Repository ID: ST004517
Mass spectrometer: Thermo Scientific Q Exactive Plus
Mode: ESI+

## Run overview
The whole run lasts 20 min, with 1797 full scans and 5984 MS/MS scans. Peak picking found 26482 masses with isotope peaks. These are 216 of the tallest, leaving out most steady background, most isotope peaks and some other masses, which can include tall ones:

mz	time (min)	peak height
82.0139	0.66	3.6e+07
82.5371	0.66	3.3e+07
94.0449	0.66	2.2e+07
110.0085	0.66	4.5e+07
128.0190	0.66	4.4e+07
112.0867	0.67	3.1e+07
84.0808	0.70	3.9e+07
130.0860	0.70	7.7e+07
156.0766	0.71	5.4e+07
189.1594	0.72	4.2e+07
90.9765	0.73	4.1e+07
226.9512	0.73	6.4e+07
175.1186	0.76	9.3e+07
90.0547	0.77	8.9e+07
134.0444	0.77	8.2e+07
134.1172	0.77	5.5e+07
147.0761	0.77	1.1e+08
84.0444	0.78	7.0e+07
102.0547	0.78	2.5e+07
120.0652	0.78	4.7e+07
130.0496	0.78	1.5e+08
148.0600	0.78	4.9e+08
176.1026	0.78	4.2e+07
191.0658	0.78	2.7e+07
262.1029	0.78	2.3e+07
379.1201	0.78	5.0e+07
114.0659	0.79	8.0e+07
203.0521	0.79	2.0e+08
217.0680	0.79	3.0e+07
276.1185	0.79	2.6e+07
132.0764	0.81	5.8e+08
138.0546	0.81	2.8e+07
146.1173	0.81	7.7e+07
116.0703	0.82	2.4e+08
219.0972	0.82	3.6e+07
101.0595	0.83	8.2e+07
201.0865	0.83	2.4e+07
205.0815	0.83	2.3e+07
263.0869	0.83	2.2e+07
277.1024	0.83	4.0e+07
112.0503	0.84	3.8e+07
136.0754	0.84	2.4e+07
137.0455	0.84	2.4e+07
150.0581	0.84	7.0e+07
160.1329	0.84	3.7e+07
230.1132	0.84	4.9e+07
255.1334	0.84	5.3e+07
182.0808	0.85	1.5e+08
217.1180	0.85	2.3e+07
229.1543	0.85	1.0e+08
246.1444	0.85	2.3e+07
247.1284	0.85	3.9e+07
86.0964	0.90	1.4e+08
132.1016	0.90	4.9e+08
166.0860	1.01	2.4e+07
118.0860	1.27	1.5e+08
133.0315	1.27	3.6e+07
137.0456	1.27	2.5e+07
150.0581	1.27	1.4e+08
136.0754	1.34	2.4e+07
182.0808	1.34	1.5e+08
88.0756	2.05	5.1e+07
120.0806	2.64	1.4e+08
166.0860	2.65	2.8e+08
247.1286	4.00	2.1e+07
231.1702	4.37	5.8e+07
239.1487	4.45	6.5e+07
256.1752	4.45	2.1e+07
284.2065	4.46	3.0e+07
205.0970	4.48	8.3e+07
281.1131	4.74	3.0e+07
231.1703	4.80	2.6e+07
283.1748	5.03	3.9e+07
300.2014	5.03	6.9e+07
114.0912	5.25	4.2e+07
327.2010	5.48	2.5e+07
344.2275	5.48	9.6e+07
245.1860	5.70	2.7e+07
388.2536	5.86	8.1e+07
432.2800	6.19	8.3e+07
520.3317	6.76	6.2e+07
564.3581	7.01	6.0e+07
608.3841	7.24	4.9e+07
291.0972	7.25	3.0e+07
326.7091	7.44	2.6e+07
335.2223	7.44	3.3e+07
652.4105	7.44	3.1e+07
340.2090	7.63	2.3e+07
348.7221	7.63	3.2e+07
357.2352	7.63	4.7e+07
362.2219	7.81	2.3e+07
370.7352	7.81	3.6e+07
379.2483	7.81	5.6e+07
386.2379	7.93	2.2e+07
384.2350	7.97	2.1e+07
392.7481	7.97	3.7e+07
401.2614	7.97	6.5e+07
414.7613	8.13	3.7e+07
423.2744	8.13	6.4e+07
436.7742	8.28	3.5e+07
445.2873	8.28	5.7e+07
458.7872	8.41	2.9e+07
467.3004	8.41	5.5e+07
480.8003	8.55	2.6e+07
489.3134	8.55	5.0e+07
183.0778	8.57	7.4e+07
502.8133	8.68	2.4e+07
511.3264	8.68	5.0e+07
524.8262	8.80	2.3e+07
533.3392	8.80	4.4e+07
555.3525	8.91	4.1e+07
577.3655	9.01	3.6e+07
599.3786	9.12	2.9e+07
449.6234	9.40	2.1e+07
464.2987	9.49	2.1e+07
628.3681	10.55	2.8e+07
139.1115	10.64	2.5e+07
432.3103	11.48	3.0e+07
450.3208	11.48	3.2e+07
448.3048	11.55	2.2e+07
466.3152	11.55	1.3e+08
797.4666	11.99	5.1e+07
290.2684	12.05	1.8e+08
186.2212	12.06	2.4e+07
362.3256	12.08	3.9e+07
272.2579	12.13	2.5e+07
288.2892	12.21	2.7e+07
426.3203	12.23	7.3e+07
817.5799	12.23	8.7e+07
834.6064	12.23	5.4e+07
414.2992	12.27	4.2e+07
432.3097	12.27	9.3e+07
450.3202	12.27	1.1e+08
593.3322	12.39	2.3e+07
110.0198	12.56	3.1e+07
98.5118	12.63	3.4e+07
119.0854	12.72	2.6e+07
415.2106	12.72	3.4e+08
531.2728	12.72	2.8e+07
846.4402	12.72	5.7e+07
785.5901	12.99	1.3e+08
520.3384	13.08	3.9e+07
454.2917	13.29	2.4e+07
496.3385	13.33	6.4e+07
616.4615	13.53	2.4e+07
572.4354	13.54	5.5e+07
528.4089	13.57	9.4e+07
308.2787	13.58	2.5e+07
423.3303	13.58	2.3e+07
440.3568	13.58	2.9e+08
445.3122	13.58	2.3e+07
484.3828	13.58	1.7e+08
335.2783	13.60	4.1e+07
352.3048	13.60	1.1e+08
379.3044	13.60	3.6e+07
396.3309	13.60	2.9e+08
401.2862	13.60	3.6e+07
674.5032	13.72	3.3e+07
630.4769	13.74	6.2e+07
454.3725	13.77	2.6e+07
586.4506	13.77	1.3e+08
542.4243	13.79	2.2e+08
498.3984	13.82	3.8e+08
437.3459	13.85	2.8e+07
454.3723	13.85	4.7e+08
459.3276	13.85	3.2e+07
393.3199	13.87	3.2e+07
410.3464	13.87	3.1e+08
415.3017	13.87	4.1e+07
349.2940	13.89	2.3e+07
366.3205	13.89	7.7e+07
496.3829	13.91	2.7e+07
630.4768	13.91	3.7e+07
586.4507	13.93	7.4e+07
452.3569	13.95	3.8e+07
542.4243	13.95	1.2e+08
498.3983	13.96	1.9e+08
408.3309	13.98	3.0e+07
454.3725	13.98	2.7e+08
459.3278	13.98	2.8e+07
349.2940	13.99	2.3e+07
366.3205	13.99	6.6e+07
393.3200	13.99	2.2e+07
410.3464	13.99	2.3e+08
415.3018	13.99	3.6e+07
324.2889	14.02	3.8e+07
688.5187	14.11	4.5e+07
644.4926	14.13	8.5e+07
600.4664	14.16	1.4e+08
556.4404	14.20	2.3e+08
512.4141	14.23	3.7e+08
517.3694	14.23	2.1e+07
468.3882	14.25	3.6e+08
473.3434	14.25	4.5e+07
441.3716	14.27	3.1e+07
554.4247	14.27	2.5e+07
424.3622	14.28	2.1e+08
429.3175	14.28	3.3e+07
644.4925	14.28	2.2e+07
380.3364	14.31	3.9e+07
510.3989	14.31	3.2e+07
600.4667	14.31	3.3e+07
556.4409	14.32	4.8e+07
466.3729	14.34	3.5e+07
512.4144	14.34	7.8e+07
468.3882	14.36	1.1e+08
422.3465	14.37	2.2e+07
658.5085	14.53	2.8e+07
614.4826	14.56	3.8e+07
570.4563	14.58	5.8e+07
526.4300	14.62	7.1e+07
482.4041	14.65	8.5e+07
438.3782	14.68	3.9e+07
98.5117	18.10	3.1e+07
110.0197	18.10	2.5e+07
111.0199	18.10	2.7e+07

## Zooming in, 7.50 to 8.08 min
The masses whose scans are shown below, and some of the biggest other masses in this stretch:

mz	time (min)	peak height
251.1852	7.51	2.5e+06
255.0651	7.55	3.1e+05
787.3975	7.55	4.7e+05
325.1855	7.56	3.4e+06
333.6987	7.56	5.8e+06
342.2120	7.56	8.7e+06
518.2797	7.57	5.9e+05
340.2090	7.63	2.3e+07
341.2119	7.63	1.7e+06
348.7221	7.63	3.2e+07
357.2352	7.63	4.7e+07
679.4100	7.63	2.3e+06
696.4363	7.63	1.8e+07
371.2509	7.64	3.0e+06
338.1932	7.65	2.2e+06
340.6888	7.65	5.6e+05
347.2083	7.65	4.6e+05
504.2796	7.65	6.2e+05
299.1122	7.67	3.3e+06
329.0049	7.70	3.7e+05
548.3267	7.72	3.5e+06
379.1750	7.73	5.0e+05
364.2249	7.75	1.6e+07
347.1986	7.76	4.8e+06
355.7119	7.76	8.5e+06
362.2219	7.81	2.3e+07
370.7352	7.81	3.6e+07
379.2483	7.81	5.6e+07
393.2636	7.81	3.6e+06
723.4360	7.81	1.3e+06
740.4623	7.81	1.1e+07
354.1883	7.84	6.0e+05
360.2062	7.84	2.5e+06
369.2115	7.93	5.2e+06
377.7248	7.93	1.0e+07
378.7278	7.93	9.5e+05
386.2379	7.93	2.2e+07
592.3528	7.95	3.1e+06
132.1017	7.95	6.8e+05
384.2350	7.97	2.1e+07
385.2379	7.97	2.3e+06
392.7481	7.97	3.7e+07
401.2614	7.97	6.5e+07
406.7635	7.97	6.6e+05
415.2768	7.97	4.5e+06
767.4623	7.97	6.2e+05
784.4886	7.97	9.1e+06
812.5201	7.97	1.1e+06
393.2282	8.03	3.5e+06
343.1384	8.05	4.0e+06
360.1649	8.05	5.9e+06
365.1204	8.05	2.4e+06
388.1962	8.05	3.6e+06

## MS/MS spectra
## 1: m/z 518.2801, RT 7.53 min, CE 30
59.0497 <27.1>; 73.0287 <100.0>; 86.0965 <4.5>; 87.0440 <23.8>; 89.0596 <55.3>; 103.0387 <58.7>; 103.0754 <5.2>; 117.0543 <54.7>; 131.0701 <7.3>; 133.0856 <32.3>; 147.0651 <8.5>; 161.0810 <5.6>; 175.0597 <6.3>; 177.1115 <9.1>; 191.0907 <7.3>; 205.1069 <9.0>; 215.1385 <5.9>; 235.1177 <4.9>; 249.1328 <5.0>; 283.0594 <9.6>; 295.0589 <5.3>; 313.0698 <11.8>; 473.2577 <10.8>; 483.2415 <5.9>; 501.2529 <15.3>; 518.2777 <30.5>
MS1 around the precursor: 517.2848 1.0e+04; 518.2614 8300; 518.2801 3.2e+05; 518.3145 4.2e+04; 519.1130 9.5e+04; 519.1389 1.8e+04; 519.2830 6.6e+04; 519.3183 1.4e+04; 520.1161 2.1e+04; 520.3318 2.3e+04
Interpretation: Likely formula C21H40O13 ([M+NH4]+, ion C21H44NO13+). Likely class: Carboxylic acids and derivatives.
Chance of each structure for C21H40O13 [M+NH4]+: 12% O=COCCOCCOCCOCCOCCOCCOCCOCCOCCOCC(=O)O (in silico); 5% COC(=O)COCCOCCOCCOCCOCCOCCOCCOCCOCC(=O)O; 83% something else
Peak assignments: m/z 518.2777 C21H44NO13+ (precursor); m/z 501.2529 C21H41O13+; m/z 483.2415 C21H39O12+; m/z 473.2577 C20H41O12+; m/z 249.1328 C11H21O6+; m/z 235.1177 C10H19O6+; m/z 205.1069 C9H17O5+; m/z 191.0907 C8H15O5+; m/z 177.1115 C8H17O4+; m/z 175.0597 C7H11O5+; m/z 161.0810 C7H13O4+; m/z 147.0651 C6H11O4+; m/z 131.0701 C6H11O3+; m/z 117.0543 C5H9O3+; m/z 103.0754 C5H11O2+; m/z 103.0387 C4H7O3+; m/z 89.0596 C4H9O2+; m/z 87.0440 C4H7O2+; m/z 73.0287 C3H5O2+; m/z 59.0497 C3H7O+

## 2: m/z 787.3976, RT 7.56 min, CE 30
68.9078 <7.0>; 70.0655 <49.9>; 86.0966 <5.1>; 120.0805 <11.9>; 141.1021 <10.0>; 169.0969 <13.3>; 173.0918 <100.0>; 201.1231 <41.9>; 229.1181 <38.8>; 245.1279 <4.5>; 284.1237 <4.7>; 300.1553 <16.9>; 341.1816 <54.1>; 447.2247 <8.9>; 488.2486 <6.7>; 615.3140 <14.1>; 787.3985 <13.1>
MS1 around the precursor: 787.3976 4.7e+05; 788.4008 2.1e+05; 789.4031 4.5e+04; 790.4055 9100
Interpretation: Fragments with one fitting formula: 173.0918 C7H13N2O3+, 169.0969 C8H13N2O2+, 141.1021 C7H13N2O+, 120.0805 C8H10N+, 86.0966 C5H12N+, 70.0655 C4H8N+.

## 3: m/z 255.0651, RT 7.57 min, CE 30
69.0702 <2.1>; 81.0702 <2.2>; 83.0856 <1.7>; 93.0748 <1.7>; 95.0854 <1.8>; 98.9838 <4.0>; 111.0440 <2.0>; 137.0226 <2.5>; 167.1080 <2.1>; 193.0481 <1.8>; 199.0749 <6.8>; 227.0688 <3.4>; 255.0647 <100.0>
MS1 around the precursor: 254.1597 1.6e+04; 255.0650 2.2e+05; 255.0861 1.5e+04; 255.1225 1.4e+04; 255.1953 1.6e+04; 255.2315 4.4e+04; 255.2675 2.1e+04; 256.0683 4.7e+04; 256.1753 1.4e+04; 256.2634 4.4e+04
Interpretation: The ion is C15H11O4+.

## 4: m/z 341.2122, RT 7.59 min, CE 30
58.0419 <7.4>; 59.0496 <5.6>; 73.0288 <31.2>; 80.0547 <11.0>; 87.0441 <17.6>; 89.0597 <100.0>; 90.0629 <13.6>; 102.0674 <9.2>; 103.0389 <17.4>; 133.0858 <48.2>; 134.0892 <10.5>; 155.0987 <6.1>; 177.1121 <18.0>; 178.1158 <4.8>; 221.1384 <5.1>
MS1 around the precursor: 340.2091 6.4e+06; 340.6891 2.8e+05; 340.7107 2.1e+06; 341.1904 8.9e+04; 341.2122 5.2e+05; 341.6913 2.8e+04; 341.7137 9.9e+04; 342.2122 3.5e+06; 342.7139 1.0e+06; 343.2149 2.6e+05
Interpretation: Fragments with one fitting formula: 103.0389 C4H7O3+, 89.0597 C4H9O2+, 87.0441 C4H7O2+, 73.0288 C3H5O2+, 59.0496 C3H7O+. The spectrum may be mixed.

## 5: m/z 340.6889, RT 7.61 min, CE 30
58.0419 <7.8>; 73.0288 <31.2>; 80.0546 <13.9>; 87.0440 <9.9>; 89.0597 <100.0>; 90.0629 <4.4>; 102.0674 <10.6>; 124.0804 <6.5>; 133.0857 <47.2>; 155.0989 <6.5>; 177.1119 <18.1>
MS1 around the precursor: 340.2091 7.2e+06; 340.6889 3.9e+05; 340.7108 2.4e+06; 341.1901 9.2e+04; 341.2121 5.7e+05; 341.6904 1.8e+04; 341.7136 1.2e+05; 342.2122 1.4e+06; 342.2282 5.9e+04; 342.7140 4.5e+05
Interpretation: Fragments with one fitting formula: 89.0597 C4H9O2+, 87.0440 C4H7O2+, 73.0288 C3H5O2+. The spectrum may be mixed.

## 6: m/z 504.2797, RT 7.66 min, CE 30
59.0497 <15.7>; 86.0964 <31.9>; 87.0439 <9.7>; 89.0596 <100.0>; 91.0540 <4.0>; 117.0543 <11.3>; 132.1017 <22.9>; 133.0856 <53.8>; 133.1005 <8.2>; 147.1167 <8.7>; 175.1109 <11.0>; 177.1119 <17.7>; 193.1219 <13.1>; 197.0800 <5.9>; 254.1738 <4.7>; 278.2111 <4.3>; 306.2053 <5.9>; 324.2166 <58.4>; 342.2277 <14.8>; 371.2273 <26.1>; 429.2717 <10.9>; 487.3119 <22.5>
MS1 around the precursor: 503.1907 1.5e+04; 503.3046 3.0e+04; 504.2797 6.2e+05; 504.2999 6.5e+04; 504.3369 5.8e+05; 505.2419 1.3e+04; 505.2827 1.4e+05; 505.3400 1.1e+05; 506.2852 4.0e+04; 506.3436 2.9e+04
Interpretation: Tentative composition C24H42NO10+. The spectrum may be mixed.
Peak assignments: m/z 429.2717 C22H39NO7+•; m/z 371.2273 C16H35O9+; m/z 342.2277 C18H32NO5+; m/z 324.2166 C18H30NO4+; m/z 306.2053 C18H28NO3+; m/z 278.2111 C17H28NO2+; m/z 254.1738 C14H24NO3+; m/z 197.0800 C10H13O4+; m/z 193.1219 C12H17O2+; m/z 177.1119 C8H17O4+; m/z 175.1109 C12H15O+; m/z 147.1167 C11H15+; m/z 132.1017 C6H14NO2+; m/z 117.0543 C5H9O3+; m/z 91.0540 C7H7+; m/z 89.0596 C4H9O2+; m/z 87.0439 C4H7O2+; m/z 86.0964 C5H12N+; m/z 59.0497 C3H7O+

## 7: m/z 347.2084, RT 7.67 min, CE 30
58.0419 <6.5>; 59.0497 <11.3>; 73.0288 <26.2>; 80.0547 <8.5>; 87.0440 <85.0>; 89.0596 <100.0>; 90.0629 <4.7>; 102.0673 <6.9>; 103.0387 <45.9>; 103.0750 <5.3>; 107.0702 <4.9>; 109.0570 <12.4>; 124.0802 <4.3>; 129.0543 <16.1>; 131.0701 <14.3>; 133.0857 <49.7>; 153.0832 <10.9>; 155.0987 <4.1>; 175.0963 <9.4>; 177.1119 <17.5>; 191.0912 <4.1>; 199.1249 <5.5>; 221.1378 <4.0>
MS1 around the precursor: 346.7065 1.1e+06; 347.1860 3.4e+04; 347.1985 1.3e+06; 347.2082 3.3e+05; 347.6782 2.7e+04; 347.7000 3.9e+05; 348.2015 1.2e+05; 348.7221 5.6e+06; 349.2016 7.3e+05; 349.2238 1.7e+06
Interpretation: Fragments with one fitting formula: 131.0701 C6H11O3+, 129.0543 C6H9O3+, 103.0750 C5H11O2+, 103.0387 C4H7O3+, 89.0596 C4H9O2+, 87.0440 C4H7O2+, 73.0288 C3H5O2+, 59.0497 C3H7O+. The spectrum may be mixed.

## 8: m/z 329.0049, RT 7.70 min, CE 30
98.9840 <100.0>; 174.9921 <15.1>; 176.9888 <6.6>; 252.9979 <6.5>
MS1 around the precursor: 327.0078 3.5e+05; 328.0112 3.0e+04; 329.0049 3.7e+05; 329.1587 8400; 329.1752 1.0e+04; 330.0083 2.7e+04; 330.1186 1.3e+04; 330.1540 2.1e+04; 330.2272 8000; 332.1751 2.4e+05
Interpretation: Tentative composition C9H19Cl3O4P+. What was isolated is the M+2 isotope of that ion.

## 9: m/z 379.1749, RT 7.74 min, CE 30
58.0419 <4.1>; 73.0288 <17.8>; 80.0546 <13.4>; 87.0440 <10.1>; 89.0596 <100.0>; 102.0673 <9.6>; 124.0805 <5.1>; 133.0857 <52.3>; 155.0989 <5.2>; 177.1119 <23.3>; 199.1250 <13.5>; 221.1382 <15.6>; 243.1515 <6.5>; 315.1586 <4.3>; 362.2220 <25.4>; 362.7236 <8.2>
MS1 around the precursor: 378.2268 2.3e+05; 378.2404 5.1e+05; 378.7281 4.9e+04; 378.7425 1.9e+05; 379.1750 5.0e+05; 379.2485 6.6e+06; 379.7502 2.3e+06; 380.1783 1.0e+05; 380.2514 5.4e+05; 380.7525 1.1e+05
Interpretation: Likely formula C20H26O7 ([M+H]+, ion C20H27O7+). The spectrum may be mixed.
Peak assignments: m/z 315.1586 C19H23O4+; m/z 221.1382 C10H21O5+; m/z 177.1119 C8H17O4+; m/z 89.0596 C4H9O2+; m/z 87.0440 C4H7O2+; m/z 73.0288 C3H5O2+

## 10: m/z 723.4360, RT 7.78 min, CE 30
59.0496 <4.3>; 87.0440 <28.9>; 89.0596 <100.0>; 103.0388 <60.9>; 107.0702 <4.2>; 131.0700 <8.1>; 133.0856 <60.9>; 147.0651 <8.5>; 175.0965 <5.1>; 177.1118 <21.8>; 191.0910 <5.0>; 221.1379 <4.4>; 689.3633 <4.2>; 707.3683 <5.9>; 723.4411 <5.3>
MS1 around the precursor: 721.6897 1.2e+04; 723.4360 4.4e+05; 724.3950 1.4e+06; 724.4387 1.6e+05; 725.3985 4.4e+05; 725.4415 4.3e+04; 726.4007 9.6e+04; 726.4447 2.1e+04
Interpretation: Tentatively HO-PEG16-OH, OCCOCCOCCOCCOCCOCCOCCOCCOCCOCCOCCOCCOCCOCCOCCOCCO (C32H66O17, [M+H]+). Likely class: Organooxygen compounds.
Chance of each structure for C32H66O17 [M+H]+: 66% HO-PEG16-OH, OCCOCCOCCOCCOCCOCCOCCOCCOCCOCCOCCOCCOCCOCCOCCOCCO; 34% something else
Peak assignments: m/z 723.4411 C32H67O17+ (precursor); m/z 221.1379 C10H21O5+; m/z 191.0910 C8H15O5+; m/z 177.1118 C8H17O4+; m/z 175.0965 C8H15O4+; m/z 147.0651 C6H11O4+; m/z 131.0700 C6H11O3+; m/z 107.0702 C4H11O3+; m/z 103.0388 C4H7O3+; m/z 89.0596 C4H9O2+; m/z 87.0440 C4H7O2+; m/z 59.0496 C3H7O+

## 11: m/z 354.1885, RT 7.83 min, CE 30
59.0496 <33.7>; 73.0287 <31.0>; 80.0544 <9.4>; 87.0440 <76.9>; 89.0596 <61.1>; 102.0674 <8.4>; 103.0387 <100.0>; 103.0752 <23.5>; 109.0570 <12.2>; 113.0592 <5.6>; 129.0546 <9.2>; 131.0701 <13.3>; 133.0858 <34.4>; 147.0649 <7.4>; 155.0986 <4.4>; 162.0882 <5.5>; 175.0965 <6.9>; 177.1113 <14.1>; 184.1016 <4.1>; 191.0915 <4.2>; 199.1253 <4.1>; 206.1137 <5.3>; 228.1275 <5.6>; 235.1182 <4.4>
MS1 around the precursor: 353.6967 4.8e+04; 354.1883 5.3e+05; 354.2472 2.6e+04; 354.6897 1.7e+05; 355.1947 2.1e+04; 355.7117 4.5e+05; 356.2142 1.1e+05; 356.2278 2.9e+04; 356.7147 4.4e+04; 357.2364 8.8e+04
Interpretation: Fragments with one fitting formula: 131.0701 C6H11O3+, 129.0546 C6H9O3+, 103.0752 C5H11O2+, 103.0387 C4H7O3+, 89.0596 C4H9O2+, 87.0440 C4H7O2+, 73.0287 C3H5O2+, 59.0496 C3H7O+. Ranked ion formulas (unconfirmed): C16H29NNaO6+ 0.09.

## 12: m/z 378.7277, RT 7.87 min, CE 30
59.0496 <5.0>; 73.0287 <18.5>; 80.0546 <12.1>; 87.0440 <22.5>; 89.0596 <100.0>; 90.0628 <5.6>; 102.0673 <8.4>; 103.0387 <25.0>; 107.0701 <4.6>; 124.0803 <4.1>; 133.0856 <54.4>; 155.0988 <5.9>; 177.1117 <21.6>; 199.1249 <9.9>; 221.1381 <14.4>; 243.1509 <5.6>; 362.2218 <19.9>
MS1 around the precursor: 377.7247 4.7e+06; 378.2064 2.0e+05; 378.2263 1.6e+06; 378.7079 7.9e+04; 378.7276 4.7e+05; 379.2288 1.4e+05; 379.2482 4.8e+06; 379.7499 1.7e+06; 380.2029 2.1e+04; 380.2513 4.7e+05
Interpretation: Fragments with one fitting formula: 103.0387 C4H7O3+, 89.0596 C4H9O2+, 87.0440 C4H7O2+, 73.0287 C3H5O2+, 59.0496 C3H7O+. The spectrum may be mixed.

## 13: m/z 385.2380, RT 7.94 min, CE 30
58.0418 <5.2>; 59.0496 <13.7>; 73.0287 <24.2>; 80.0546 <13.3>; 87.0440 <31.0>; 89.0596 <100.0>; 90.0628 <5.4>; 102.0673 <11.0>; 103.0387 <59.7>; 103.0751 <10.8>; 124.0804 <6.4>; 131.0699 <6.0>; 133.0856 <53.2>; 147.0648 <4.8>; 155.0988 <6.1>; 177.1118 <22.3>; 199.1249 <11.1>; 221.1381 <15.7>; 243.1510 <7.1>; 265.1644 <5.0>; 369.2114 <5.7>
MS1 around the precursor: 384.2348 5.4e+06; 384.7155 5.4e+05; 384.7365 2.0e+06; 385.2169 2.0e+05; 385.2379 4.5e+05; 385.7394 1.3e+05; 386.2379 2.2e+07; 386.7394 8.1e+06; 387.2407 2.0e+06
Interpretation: Fragments with one fitting formula: 131.0699 C6H11O3+, 103.0751 C5H11O2+, 103.0387 C4H7O3+, 89.0596 C4H9O2+, 87.0440 C4H7O2+, 73.0287 C3H5O2+, 59.0496 C3H7O+. The spectrum may be mixed.

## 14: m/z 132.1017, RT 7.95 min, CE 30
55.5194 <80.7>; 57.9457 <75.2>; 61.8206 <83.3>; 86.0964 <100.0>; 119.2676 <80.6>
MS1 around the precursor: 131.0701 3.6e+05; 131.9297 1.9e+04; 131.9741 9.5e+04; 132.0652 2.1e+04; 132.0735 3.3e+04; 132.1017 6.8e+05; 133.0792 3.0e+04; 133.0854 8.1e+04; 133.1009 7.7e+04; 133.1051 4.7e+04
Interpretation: The ion is C6H14NO2+. This scan alone may not settle the call. Some main peaks are unassigned, so the spectrum may be mixed.

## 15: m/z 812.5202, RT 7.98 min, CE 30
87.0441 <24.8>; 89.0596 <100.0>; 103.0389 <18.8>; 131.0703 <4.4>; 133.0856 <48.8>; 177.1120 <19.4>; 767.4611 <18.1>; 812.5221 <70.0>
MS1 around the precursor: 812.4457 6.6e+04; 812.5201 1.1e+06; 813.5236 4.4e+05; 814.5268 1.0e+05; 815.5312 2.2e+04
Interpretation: Likely formula C36H74O18 ([M+NH4]+, ion C36H78NO18+). Likely class: Organooxygen compounds. This scan alone may not settle the call.
Chance of each structure for C36H74O18 [M+NH4]+: 29% CCC(COCCOCCOCCOCCOCCO)(COCCOCCOCCOCCOCCO)COCCOCCOCCOCCOCCO; 4% CCC(COCCOCCOCCOCCO)(COCCOCCOCCOCCO)COCCOCCOCCOCCOCCOCCOCCO (in silico); 3% CCC(CO)(COCCOCCOCCOCCOCCOCCOCCO)COCCOCCOCCOCCOCCOCCOCCOCCO (in silico); 64% something else
Peak assignments: m/z 812.5221 C36H78NO18+ (precursor); m/z 767.4611 C34H71O18+; m/z 177.1120 C8H17O4+; m/z 131.0703 C6H11O3+; m/z 103.0389 C4H7O3+; m/z 89.0596 C4H9O2+; m/z 87.0441 C4H7O2+

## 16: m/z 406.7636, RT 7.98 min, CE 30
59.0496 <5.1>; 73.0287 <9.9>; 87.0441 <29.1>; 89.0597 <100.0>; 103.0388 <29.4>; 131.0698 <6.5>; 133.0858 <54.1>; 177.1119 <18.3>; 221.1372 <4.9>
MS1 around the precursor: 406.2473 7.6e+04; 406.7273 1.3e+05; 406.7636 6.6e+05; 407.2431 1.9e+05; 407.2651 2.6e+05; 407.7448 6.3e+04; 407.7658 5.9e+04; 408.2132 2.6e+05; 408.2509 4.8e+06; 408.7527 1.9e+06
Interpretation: Fragments with one fitting formula: 103.0388 C4H7O3+, 89.0597 C4H9O2+, 87.0441 C4H7O2+, 73.0287 C3H5O2+, 59.0496 C3H7O+. The spectrum may be mixed.

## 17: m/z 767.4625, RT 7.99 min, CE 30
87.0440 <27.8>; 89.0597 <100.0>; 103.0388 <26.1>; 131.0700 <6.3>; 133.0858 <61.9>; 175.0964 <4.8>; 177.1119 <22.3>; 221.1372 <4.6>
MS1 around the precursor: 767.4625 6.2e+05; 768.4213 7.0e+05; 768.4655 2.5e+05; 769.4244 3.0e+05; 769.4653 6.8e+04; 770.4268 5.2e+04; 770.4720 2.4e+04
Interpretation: Comes out with scan 15, whose fragments include this mass, so it may be a piece broken off in the ion source. Going by this scan only: [M+H]+ of C34H70O18, probably HO-PEG17-OH, OCCOCCOCCOCCOCCOCCOCCOCCOCCOCCOCCOCCOCCOCCOCCOCCOCCO. Likely class: Organooxygen compounds.
Chance of each structure for C34H70O18 [M+H]+: 79% HO-PEG17-OH, OCCOCCOCCOCCOCCOCCOCCOCCOCCOCCOCCOCCOCCOCCOCCOCCOCCO; 21% something else
Peak assignments: m/z 221.1372 C10H21O5+; m/z 177.1119 C8H17O4+; m/z 175.0964 C8H15O4+; m/z 131.0700 C6H11O3+; m/z 103.0388 C4H7O3+; m/z 89.0597 C4H9O2+; m/z 87.0440 C4H7O2+

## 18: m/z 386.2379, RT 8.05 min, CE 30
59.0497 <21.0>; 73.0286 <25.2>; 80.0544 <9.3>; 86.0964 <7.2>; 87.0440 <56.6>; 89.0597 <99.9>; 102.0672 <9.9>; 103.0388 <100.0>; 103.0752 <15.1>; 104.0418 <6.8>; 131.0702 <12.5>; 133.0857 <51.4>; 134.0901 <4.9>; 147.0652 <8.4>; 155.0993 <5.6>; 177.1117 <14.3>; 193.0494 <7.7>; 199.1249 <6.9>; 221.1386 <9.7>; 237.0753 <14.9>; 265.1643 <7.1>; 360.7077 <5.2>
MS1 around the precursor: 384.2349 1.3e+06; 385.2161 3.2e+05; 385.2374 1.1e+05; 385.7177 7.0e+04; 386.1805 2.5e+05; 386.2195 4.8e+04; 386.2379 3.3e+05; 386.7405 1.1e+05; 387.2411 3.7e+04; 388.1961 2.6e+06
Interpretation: Likely multiply charged ion. This ion alone may not settle the call. The spectrum may be mixed.

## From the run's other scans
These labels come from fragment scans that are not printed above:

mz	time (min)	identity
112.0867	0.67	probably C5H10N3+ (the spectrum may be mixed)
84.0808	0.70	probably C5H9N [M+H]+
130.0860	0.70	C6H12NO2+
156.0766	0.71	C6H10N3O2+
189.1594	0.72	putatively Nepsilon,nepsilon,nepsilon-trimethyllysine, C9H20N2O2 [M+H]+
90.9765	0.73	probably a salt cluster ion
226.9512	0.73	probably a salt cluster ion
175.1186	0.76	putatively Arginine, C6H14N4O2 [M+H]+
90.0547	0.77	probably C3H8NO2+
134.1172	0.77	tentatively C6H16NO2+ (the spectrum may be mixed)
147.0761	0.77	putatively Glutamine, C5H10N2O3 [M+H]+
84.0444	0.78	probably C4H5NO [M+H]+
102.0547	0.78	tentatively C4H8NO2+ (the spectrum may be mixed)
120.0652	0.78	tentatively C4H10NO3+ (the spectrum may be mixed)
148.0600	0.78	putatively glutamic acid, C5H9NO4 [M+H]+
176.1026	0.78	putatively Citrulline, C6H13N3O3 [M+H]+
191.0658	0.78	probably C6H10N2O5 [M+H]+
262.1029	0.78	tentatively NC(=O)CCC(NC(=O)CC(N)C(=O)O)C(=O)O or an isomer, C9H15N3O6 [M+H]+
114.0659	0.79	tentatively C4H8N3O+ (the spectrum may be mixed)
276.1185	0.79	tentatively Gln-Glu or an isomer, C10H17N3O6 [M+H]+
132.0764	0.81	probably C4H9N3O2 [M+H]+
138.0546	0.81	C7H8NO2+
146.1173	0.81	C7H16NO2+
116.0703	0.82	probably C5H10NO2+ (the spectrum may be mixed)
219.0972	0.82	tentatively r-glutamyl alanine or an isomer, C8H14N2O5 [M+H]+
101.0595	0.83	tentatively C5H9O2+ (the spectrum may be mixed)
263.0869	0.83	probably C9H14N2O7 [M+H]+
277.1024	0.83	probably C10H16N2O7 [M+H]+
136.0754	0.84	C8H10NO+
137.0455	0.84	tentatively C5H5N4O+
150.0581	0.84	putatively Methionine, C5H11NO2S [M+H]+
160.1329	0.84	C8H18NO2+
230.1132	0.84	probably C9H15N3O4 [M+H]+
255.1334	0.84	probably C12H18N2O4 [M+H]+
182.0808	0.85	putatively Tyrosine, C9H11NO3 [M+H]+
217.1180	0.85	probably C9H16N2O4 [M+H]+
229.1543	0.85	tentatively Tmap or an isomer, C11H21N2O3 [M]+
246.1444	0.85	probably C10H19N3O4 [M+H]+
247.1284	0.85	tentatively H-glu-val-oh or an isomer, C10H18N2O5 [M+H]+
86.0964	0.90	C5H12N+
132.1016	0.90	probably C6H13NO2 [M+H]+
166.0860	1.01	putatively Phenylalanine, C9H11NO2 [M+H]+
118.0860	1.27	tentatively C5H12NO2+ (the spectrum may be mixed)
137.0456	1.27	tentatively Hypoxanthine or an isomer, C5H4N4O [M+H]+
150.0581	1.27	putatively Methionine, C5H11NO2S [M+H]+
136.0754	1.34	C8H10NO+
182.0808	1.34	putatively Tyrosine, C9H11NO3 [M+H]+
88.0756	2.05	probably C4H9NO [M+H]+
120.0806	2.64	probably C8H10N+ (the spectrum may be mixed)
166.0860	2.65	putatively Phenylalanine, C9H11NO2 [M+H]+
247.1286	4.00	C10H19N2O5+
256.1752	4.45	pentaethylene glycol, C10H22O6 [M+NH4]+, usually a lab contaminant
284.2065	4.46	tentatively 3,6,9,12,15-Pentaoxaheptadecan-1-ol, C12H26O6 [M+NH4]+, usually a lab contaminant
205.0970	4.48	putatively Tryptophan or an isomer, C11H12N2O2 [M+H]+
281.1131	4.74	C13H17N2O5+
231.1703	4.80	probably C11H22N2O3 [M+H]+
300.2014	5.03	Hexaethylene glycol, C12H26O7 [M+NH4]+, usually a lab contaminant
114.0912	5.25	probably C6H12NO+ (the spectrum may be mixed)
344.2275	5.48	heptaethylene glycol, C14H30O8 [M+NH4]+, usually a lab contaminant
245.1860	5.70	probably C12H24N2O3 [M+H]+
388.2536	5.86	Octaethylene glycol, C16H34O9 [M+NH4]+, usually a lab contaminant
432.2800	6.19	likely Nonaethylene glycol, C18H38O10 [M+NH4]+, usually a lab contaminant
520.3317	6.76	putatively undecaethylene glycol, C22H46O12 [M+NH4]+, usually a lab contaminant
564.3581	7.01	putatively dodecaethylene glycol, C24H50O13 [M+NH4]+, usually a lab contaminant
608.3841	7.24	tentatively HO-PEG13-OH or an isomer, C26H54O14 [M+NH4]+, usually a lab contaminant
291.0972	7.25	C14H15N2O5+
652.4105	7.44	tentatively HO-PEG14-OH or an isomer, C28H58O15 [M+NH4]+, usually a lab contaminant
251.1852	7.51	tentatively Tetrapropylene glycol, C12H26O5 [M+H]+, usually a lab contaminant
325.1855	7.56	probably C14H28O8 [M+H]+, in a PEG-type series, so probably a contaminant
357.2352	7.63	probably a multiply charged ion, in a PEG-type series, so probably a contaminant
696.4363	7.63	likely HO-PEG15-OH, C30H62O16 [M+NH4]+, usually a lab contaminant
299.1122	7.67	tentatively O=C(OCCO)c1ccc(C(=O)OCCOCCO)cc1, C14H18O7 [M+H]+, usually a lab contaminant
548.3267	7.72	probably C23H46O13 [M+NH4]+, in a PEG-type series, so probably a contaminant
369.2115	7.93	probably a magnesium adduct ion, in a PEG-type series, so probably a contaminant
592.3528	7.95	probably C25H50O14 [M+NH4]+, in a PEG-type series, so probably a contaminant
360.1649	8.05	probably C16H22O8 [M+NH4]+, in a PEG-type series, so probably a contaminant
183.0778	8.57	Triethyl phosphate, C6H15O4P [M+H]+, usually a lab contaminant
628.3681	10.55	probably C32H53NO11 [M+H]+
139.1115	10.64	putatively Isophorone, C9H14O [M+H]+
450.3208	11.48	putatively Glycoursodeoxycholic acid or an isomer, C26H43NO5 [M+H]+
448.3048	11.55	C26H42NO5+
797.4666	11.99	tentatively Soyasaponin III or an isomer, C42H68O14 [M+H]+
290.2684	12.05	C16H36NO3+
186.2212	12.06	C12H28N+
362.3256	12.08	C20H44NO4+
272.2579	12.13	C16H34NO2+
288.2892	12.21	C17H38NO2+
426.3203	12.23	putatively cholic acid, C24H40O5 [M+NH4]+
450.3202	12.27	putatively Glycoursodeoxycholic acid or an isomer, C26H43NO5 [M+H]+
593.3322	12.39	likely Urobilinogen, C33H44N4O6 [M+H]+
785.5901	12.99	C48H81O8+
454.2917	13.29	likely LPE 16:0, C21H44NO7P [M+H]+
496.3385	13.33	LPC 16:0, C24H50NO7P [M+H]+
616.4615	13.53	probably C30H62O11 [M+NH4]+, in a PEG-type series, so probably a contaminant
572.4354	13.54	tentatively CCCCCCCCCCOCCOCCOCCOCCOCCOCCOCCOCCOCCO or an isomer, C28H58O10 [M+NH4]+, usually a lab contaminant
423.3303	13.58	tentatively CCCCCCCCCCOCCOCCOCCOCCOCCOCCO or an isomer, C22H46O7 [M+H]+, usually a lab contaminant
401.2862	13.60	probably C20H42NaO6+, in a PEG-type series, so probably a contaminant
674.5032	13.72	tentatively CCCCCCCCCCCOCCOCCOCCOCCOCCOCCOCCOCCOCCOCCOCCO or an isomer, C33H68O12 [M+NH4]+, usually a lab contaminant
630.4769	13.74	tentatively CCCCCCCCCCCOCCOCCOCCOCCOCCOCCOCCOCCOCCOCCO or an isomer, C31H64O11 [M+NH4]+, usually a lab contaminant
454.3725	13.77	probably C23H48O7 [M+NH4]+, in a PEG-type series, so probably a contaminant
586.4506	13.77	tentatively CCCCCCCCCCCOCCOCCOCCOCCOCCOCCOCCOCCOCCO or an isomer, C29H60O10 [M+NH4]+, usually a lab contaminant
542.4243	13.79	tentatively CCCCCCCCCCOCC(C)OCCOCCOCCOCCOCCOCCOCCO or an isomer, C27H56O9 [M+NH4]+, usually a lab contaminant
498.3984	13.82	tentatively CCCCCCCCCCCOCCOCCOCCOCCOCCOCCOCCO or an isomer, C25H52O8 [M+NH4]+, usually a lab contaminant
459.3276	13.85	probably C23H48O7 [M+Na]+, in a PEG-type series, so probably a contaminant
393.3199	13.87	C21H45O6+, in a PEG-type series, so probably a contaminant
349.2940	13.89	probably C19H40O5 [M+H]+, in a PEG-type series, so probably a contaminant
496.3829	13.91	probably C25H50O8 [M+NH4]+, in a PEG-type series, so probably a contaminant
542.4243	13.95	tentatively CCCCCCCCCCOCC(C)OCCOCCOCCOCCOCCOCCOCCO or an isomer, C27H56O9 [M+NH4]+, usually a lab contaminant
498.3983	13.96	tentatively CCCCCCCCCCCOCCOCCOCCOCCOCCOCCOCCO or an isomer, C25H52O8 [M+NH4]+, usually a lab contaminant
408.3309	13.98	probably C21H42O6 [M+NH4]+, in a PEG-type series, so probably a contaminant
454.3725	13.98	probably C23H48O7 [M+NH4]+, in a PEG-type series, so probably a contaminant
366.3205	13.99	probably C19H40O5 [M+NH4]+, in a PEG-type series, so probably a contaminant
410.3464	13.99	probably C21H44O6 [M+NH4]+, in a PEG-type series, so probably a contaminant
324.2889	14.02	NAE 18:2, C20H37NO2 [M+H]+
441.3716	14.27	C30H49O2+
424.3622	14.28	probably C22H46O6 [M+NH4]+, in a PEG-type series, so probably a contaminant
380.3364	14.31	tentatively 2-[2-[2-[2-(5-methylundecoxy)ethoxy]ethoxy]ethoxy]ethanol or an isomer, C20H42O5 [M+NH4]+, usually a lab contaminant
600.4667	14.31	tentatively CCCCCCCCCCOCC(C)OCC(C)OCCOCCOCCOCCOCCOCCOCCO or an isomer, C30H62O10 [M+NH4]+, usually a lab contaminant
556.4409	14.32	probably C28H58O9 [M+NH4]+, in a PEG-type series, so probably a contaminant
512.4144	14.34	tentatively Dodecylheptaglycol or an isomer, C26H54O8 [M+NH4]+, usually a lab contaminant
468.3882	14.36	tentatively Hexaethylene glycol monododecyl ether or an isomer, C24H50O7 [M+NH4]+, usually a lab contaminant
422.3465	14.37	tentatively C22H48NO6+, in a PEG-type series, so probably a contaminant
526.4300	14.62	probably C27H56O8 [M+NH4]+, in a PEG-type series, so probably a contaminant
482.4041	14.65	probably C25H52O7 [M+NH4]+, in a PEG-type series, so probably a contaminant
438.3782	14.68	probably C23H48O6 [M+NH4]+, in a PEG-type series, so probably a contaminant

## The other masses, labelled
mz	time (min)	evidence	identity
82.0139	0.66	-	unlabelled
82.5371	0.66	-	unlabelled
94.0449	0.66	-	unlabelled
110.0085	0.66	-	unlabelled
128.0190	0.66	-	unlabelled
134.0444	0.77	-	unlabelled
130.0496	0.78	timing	probably [M+H-NH3]+ of the molecule that gives 147.0761 (putatively Glutamine)
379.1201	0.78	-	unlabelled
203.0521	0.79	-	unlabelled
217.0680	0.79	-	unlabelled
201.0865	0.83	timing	probably [M+H-H2O]+ of the molecule that gives 219.0972 (tentatively r-glutamyl alanine or an isomer)
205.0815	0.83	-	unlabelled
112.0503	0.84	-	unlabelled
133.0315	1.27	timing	probably [M+H-NH3]+ of the molecule that gives 150.0581 (putatively Methionine)
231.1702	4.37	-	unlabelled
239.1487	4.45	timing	probably [M+H]+ of the molecule that gives 256.1752 (pentaethylene glycol), usually a lab contaminant
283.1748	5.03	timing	probably [M+H]+ of the molecule that gives 300.2014 (Hexaethylene glycol), usually a lab contaminant
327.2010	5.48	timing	probably [M+H]+ of the molecule that gives 344.2275 (heptaethylene glycol), usually a lab contaminant
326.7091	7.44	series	probably an ethoxylated polymer, in a series 44.026 Da apart in neutral mass
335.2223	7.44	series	probably an ethoxylated polymer, in a series 44.026 Da apart in neutral mass
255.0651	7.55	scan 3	probably C15H11O4+
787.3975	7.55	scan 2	unlabelled
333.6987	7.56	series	probably an ethoxylated polymer, in a series 44.026 Da apart in neutral mass
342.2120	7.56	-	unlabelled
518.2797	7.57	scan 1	probably C21H40O13 [M+NH4]+
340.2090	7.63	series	probably an ethoxylated polymer, in a series 44.026 Da apart in neutral mass
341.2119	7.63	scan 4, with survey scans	probably an isotope peak of 340.2090
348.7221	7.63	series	probably an ethoxylated polymer, in a series 44.026 Da apart in neutral mass
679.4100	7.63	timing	probably [M+H]+ of the molecule that gives 696.4363 (likely HO-PEG15-OH), usually a lab contaminant
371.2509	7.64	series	probably an ethoxylated polymer, in a series 44.026 Da apart in neutral mass
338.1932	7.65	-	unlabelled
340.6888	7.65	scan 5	unlabelled
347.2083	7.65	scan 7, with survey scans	probably an isotope peak of 346.7065
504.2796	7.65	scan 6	tentatively C24H42NO10+ (the spectrum may be mixed)
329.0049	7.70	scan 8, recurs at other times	perhaps an isotope peak of C9H19Cl3O4P+ (perhaps background, or a peak's tail)
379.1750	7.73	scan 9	probably C20H26O7 [M+H]+ (the spectrum may be mixed)
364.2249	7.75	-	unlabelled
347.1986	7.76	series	probably an ethoxylated polymer, in a series 44.026 Da apart in neutral mass
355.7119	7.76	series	probably an ethoxylated polymer, in a series 44.026 Da apart in neutral mass
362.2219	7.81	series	probably an ethoxylated polymer, in a series 44.026 Da apart in neutral mass
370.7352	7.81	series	probably an ethoxylated polymer, in a series 44.026 Da apart in neutral mass
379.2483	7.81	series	probably an ethoxylated polymer, in a series 44.026 Da apart in neutral mass
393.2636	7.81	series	probably an ethoxylated polymer, in a series 44.026 Da apart in neutral mass
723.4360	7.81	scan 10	tentatively HO-PEG16-OH, C32H66O17 [M+H]+, usually a lab contaminant
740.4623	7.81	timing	probably [M+NH4]+ of the molecule that gives 723.4360 (tentatively HO-PEG16-OH), usually a lab contaminant
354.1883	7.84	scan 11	unlabelled
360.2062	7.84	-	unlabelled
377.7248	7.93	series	probably an ethoxylated polymer, in a series 44.026 Da apart in neutral mass
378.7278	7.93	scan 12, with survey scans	probably an isotope peak of 377.7248
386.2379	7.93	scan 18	probably a multiply charged ion
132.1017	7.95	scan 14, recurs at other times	probably C6H14NO2+ (the spectrum may be mixed) (perhaps background, or a peak's tail)
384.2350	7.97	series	probably an ethoxylated polymer, in a series 44.026 Da apart in neutral mass
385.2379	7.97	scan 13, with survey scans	probably an isotope peak of 384.2350
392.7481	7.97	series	probably an ethoxylated polymer, in a series 44.026 Da apart in neutral mass
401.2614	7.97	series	probably an ethoxylated polymer, in a series 44.026 Da apart in neutral mass
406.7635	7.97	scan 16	unlabelled
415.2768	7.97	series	probably an ethoxylated polymer, in a series 44.026 Da apart in neutral mass
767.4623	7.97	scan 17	likely HO-PEG17-OH, C34H70O18 [M+H]+, usually a lab contaminant
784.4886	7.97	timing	probably [M+NH4]+ of the molecule that gives 767.4623 (likely HO-PEG17-OH), usually a lab contaminant
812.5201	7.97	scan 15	probably C36H74O18 [M+NH4]+
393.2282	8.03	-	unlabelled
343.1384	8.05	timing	probably [M+H]+ of the molecule that gives 360.1649 (C16H22O8), in a PEG-type series, so probably a contaminant
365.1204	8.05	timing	probably [M+Na]+ of the molecule that gives 360.1649 (C16H22O8), in a PEG-type series, so probably a contaminant
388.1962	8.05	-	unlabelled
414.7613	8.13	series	probably an ethoxylated polymer, in a series 44.026 Da apart in neutral mass
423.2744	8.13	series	probably an ethoxylated polymer, in a series 44.026 Da apart in neutral mass
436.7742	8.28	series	probably an ethoxylated polymer, in a series 44.026 Da apart in neutral mass
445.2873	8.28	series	probably an ethoxylated polymer, in a series 44.026 Da apart in neutral mass
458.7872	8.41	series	probably an ethoxylated polymer, in a series 44.026 Da apart in neutral mass
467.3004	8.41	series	probably an ethoxylated polymer, in a series 44.026 Da apart in neutral mass
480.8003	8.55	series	probably an ethoxylated polymer, in a series 44.026 Da apart in neutral mass
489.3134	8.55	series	probably an ethoxylated polymer, in a series 44.026 Da apart in neutral mass
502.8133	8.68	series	probably an ethoxylated polymer, in a series 44.026 Da apart in neutral mass
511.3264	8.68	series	probably an ethoxylated polymer, in a series 44.026 Da apart in neutral mass
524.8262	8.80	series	probably an ethoxylated polymer, in a series 44.026 Da apart in neutral mass
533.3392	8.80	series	probably an ethoxylated polymer, in a series 44.026 Da apart in neutral mass
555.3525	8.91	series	probably an ethoxylated polymer, in a series 44.026 Da apart in neutral mass
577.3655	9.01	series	probably an ethoxylated polymer, in a series 44.026 Da apart in neutral mass
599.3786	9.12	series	probably an ethoxylated polymer, in a series 44.026 Da apart in neutral mass
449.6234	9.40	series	probably an ethoxylated polymer, in a series 44.026 Da apart in neutral mass
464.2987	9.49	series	probably an ethoxylated polymer, in a series 44.026 Da apart in neutral mass
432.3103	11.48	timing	probably [M+H-H2O]+ of the molecule that gives 450.3208 (putatively Glycoursodeoxycholic acid or an isomer)
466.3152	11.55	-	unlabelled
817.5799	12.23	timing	probably [2M+H]+ of the molecule that gives 426.3203 (putatively cholic acid)
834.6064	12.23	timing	probably [2M+NH4]+ of the molecule that gives 426.3203 (putatively cholic acid)
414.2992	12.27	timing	probably [M+H-2H2O]+ of the molecule that gives 450.3202 (putatively Glycoursodeoxycholic acid or an isomer)
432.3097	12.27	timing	probably [M+H-H2O]+ of the molecule that gives 450.3202 (putatively Glycoursodeoxycholic acid or an isomer)
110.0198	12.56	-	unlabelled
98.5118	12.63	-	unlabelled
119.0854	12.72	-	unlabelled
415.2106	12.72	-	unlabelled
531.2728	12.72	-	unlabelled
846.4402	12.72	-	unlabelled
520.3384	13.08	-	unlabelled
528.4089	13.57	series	probably an ethoxylated polymer, in a series 44.026 Da apart in neutral mass
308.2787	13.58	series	probably an ethoxylated polymer, in a series 44.026 Da apart in neutral mass
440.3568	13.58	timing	probably [M+NH4]+ of the molecule that gives 423.3303 (tentatively CCCCCCCCCCOCCOCCOCCOCCOCCOCCO or an isomer), usually a lab contaminant
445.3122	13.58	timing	probably [M+Na]+ of the molecule that gives 423.3303 (tentatively CCCCCCCCCCOCCOCCOCCOCCOCCOCCO or an isomer), usually a lab contaminant
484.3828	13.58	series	probably an ethoxylated polymer, in a series 44.026 Da apart in neutral mass
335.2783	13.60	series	probably an ethoxylated polymer, in a series 44.026 Da apart in neutral mass
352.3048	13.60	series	probably an ethoxylated polymer, in a series 44.026 Da apart in neutral mass
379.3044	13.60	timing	probably [M+H]+ of the molecule that gives 401.2862 (C20H42O6), in a PEG-type series, so probably a contaminant
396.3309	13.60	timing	probably [M+NH4]+ of the molecule that gives 401.2862 (C20H42O6), in a PEG-type series, so probably a contaminant
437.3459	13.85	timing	probably [M+H]+ of the molecule that gives 459.3276 (C23H48O7), in a PEG-type series, so probably a contaminant
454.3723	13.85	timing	probably [M+NH4]+ of the molecule that gives 459.3276 (C23H48O7), in a PEG-type series, so probably a contaminant
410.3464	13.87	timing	probably [M+NH4]+ of the molecule that gives 393.3199 (C21H44O6), in a PEG-type series, so probably a contaminant
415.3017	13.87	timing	probably [M+Na]+ of the molecule that gives 393.3199 (C21H44O6), in a PEG-type series, so probably a contaminant
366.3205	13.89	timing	probably [M+NH4]+ of the molecule that gives 349.2940 (C19H40O5), in a PEG-type series, so probably a contaminant
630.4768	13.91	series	probably an ethoxylated polymer, in a series 44.026 Da apart in neutral mass
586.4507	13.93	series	probably an ethoxylated polymer, in a series 44.026 Da apart in neutral mass
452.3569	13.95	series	probably an ethoxylated polymer, in a series 44.026 Da apart in neutral mass
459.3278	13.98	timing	probably [M+Na]+ of the molecule that gives 454.3725 (C23H48O7), in a PEG-type series, so probably a contaminant
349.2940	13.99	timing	probably [M+H]+ of the molecule that gives 366.3205 (C19H40O5), in a PEG-type series, so probably a contaminant
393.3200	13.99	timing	probably [M+H]+ of the molecule that gives 410.3464 (C21H44O6), in a PEG-type series, so probably a contaminant
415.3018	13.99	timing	probably [M+Na]+ of the molecule that gives 410.3464 (C21H44O6), in a PEG-type series, so probably a contaminant
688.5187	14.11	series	probably an ethoxylated polymer, in a series 44.026 Da apart in neutral mass
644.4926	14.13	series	probably an ethoxylated polymer, in a series 44.026 Da apart in neutral mass
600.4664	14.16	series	probably an ethoxylated polymer, in a series 44.026 Da apart in neutral mass
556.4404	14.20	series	probably an ethoxylated polymer, in a series 44.026 Da apart in neutral mass
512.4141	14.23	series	probably an ethoxylated polymer, in a series 44.026 Da apart in neutral mass
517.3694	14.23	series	probably an ethoxylated polymer, in a series 44.026 Da apart in neutral mass
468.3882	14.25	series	probably an ethoxylated polymer, in a series 44.026 Da apart in neutral mass
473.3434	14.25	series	probably an ethoxylated polymer, in a series 44.026 Da apart in neutral mass
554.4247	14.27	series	probably an ethoxylated polymer, in a series 44.026 Da apart in neutral mass
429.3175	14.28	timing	probably [M+Na]+ of the molecule that gives 424.3622 (C22H46O6), in a PEG-type series, so probably a contaminant
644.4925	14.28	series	probably an ethoxylated polymer, in a series 44.026 Da apart in neutral mass
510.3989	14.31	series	probably an ethoxylated polymer, in a series 44.026 Da apart in neutral mass
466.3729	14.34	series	probably an ethoxylated polymer, in a series 44.026 Da apart in neutral mass
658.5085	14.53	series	probably an ethoxylated polymer, in a series 44.026 Da apart in neutral mass
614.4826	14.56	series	probably an ethoxylated polymer, in a series 44.026 Da apart in neutral mass
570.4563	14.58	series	probably an ethoxylated polymer, in a series 44.026 Da apart in neutral mass
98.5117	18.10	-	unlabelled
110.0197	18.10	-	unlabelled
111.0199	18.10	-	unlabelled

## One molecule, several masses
- At 0.77 min, 2 masses probably come from one molecule, putatively Glutamine (C5H10N2O3): 147.0761 [M+H]+ and 130.0496 [M+H-NH3]+.
- At 0.82 min, 2 masses probably come from one molecule, tentatively r-glutamyl alanine or an isomer (C8H14N2O5): 219.0972 [M+H]+ and 201.0865 [M+H-H2O]+.
- At 1.27 min, 2 masses probably come from one molecule, putatively Methionine (C5H11NO2S): 150.0581 [M+H]+ and 133.0315 [M+H-NH3]+.
- At 4.45 min, 2 masses probably come from one molecule, pentaethylene glycol (C10H22O6), usually a lab contaminant: 256.1752 [M+NH4]+ and 239.1487 [M+H]+.
- At 5.03 min, 2 masses probably come from one molecule, Hexaethylene glycol (C12H26O7), usually a lab contaminant: 300.2014 [M+NH4]+ and 283.1748 [M+H]+.
- At 5.48 min, 2 masses probably come from one molecule, heptaethylene glycol (C14H30O8), usually a lab contaminant: 344.2275 [M+NH4]+ and 327.2010 [M+H]+.
- At 7.63 min, 2 masses probably come from one molecule, likely HO-PEG15-OH (C30H62O16), usually a lab contaminant: 696.4363 [M+NH4]+ and 679.4100 [M+H]+.
- At 7.81 min, 2 masses probably come from one molecule, tentatively HO-PEG16-OH (C32H66O17), usually a lab contaminant: 723.4360 [M+H]+ and 740.4623 [M+NH4]+.
- At 7.97 min, 2 masses probably come from one molecule, likely HO-PEG17-OH (C34H70O18), usually a lab contaminant: 767.4623 [M+H]+ and 784.4886 [M+NH4]+.
- At 8.05 min, 3 masses probably come from one molecule, C16H22O8, in a PEG-type series, so probably a contaminant: 360.1649 [M+NH4]+, 343.1384 [M+H]+ and 365.1204 [M+Na]+.
- At 11.48 min, 2 masses probably come from one molecule, putatively Glycoursodeoxycholic acid or an isomer (C26H43NO5): 450.3208 [M+H]+ and 432.3103 [M+H-H2O]+.
- At 12.23 min, 3 masses probably come from one molecule, putatively cholic acid (C24H40O5): 426.3203 [M+NH4]+, 817.5799 [2M+H]+ and 834.6064 [2M+NH4]+.
- At 12.27 min, 3 masses probably come from one molecule, putatively Glycoursodeoxycholic acid or an isomer (C26H43NO5): 450.3202 [M+H]+, 432.3097 [M+H-H2O]+ and 414.2992 [M+H-2H2O]+.
- At 13.58 min, 3 masses probably come from one molecule, tentatively CCCCCCCCCCOCCOCCOCCOCCOCCOCCO or an isomer (C22H46O7), usually a lab contaminant: 423.3303 [M+H]+, 445.3122 [M+Na]+ and 440.3568 [M+NH4]+.
- At 13.60 min, 3 masses probably come from one molecule, C20H42O6, in a PEG-type series, so probably a contaminant: 401.2862 [M+Na]+, 379.3044 [M+H]+ and 396.3309 [M+NH4]+.
- At 13.85 min, 3 masses probably come from one molecule, C23H48O7, in a PEG-type series, so probably a contaminant: 459.3276 [M+Na]+, 437.3459 [M+H]+ and 454.3723 [M+NH4]+.
- At 13.87 min, 3 masses probably come from one molecule, C21H44O6, in a PEG-type series, so probably a contaminant: 393.3199 [M+H]+, 415.3017 [M+Na]+ and 410.3464 [M+NH4]+.
- At 13.89 min, 2 masses probably come from one molecule, C19H40O5, in a PEG-type series, so probably a contaminant: 349.2940 [M+H]+ and 366.3205 [M+NH4]+.
- At 13.98 min, 2 masses probably come from one molecule, C23H48O7, in a PEG-type series, so probably a contaminant: 454.3725 [M+NH4]+ and 459.3278 [M+Na]+.
- At 13.99 min, 3 masses probably come from one molecule, C21H44O6, in a PEG-type series, so probably a contaminant: 410.3464 [M+NH4]+, 393.3200 [M+H]+ and 415.3018 [M+Na]+.
- At 13.99 min, 2 masses probably come from one molecule, C19H40O5, in a PEG-type series, so probably a contaminant: 366.3205 [M+NH4]+ and 349.2940 [M+H]+.
- At 14.28 min, 2 masses probably come from one molecule, C22H46O6, in a PEG-type series, so probably a contaminant: 424.3622 [M+NH4]+ and 429.3175 [M+Na]+.